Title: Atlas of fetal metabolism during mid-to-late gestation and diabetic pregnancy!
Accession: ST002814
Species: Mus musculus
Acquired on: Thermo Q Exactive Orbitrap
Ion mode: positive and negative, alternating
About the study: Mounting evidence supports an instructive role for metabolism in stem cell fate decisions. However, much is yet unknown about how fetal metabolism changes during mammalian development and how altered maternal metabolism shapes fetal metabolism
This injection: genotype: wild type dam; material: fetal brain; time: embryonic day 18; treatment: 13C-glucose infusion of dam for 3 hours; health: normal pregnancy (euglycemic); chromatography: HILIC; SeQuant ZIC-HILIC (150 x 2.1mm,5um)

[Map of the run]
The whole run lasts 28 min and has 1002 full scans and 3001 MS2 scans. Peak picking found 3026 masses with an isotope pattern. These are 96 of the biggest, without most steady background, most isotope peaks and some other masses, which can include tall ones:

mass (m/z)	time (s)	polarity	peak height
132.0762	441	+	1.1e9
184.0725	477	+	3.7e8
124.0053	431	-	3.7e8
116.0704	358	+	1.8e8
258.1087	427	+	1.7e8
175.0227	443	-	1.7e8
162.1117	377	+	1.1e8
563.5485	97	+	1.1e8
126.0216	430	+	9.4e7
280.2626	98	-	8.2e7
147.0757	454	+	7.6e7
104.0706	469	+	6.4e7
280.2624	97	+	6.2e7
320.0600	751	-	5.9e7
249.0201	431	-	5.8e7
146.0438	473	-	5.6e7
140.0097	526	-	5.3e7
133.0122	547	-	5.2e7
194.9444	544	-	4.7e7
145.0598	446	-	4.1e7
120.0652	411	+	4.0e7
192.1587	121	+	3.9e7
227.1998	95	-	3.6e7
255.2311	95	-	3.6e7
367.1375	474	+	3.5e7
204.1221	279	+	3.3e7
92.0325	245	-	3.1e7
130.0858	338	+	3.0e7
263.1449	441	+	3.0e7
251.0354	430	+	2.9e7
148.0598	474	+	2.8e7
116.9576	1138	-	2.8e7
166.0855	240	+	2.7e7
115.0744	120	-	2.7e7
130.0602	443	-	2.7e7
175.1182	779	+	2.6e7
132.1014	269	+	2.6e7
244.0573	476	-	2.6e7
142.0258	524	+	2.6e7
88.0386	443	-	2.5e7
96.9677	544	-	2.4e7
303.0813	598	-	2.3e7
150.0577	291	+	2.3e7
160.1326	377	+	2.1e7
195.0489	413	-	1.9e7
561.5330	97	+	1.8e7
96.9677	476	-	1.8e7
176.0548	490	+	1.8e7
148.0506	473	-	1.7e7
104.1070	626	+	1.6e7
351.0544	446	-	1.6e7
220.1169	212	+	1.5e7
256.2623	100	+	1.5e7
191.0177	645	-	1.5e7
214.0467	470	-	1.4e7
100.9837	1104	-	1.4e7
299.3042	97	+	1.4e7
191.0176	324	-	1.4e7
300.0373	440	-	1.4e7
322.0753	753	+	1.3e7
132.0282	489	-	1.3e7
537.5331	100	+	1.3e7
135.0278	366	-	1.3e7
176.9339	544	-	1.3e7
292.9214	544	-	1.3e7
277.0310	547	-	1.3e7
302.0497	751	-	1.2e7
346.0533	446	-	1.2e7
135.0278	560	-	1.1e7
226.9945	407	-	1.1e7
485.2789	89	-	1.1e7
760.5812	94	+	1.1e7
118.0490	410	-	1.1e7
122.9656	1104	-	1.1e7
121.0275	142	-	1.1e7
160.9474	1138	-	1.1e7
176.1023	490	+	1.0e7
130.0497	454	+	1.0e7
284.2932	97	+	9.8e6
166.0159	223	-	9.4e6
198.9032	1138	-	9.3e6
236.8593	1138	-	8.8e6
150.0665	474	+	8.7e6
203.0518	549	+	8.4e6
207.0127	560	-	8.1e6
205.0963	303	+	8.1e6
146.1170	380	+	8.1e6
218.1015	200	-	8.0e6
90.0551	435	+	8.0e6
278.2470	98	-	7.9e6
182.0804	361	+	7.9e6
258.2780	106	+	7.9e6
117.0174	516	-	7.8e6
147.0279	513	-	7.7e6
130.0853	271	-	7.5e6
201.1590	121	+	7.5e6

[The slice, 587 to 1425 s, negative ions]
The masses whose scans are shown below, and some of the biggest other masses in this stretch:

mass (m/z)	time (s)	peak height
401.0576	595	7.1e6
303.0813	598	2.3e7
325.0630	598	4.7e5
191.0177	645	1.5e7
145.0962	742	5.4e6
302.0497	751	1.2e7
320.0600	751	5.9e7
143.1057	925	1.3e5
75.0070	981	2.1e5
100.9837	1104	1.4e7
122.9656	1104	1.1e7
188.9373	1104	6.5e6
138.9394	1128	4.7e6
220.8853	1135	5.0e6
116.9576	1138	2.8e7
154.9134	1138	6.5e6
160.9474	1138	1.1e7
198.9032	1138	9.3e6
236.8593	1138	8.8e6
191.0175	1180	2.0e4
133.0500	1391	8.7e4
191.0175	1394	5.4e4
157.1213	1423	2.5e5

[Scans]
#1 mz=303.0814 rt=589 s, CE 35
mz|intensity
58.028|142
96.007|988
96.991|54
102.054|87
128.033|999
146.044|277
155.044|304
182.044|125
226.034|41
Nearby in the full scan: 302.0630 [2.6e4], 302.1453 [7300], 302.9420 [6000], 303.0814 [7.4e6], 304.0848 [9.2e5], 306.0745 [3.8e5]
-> Putatively spaglumic acid (C11H16N2O8, [M-H]-): CC(=O)NC(CC(=O)O)C(=O)NC(CCC(=O)O)C(=O)O

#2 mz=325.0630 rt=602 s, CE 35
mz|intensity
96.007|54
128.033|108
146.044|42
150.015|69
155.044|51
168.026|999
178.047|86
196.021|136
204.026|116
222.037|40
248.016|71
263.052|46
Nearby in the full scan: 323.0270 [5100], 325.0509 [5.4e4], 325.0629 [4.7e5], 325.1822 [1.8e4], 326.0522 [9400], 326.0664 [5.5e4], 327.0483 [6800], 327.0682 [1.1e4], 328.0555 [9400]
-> This mass peaks at the same time as that of scan 1, and together they fit one molecule, C11H16N2O8, as [M-H]- there and [M+Na-2H]- here. That would make the ion C11H14N2NaO8-.

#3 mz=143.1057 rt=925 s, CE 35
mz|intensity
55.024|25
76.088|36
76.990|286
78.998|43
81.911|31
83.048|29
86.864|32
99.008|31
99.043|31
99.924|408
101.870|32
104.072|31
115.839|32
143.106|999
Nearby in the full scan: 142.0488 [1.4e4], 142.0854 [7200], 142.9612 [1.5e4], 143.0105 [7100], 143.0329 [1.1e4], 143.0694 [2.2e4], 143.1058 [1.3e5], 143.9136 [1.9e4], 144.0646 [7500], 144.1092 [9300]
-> Low-mass fragments fit 76.088 C2H10N3-.

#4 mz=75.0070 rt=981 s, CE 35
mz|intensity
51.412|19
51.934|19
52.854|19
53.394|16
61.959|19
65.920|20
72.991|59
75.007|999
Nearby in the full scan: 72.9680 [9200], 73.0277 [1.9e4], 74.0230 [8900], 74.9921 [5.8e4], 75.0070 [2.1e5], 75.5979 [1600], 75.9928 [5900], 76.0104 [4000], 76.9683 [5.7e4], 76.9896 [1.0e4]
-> Likely inorganic or metal-containing ion. (p = 0.65)

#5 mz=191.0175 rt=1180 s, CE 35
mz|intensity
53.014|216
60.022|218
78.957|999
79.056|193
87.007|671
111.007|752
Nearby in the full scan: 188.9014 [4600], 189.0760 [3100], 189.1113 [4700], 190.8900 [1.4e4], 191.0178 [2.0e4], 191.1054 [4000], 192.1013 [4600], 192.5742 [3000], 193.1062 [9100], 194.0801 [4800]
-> Tentatively Citric acid, O=C(O)CC(O)(CC(=O)O)C(=O)O (C6H8O7, [M-H]-). Much of the strong signal is not assigned to this ion.

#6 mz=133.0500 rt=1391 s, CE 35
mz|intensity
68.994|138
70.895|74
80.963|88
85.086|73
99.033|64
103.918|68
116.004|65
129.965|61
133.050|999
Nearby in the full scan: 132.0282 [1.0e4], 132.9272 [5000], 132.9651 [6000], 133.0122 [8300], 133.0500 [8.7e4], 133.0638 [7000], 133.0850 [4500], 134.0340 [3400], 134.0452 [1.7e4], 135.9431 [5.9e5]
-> Best ion formula, uncertain: C5H9O4-.

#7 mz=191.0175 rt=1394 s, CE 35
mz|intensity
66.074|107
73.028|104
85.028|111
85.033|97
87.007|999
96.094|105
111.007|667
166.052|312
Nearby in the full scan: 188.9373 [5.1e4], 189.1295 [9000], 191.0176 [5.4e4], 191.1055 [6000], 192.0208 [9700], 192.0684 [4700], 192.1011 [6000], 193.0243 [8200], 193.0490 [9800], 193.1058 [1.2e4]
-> Ion formula C6H7O7-; adduct and structure open. A better scan would help confirm this. Much of the strong signal is not assigned to this ion.

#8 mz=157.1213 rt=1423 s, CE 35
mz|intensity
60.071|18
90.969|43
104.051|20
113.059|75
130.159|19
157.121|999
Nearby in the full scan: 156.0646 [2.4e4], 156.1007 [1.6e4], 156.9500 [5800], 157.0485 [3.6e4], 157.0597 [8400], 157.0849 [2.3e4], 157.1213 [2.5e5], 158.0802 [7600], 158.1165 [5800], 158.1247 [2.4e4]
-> No confident match or formula.

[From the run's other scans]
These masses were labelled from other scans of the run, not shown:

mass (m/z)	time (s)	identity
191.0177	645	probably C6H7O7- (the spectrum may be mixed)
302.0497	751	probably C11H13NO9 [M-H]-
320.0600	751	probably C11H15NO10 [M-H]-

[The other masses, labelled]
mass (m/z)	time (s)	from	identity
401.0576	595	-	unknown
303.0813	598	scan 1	putatively spaglumic acid, C11H16N2O8 [M-H]-
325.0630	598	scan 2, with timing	probably [M+Na-2H]- of the molecule that gives 303.0813 (putatively spaglumic acid)
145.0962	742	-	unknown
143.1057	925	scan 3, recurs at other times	unknown (perhaps background, or a peak's tail)
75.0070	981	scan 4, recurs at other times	probably an inorganic or metal-containing ion (perhaps background, or a peak's tail)
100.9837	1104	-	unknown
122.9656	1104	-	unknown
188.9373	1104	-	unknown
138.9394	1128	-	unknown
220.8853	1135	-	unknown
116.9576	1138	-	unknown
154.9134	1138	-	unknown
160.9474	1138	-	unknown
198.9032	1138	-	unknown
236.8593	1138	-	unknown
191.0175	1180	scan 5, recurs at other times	tentatively Citric acid, C6H8O7 [M-H]- (the spectrum may be mixed) (perhaps background, or a peak's tail)
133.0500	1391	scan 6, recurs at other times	tentatively C5H9O4- (perhaps background, or a peak's tail)
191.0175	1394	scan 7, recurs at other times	probably C6H7O7- (the spectrum may be mixed) (perhaps background, or a peak's tail)
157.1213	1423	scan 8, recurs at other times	unknown (perhaps background, or a peak's tail)

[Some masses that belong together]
- At 598 s, 2 masses probably come from one molecule, putatively spaglumic acid (C11H16N2O8): 303.0813 [M-H]- and 325.0630 [M+Na-2H]-.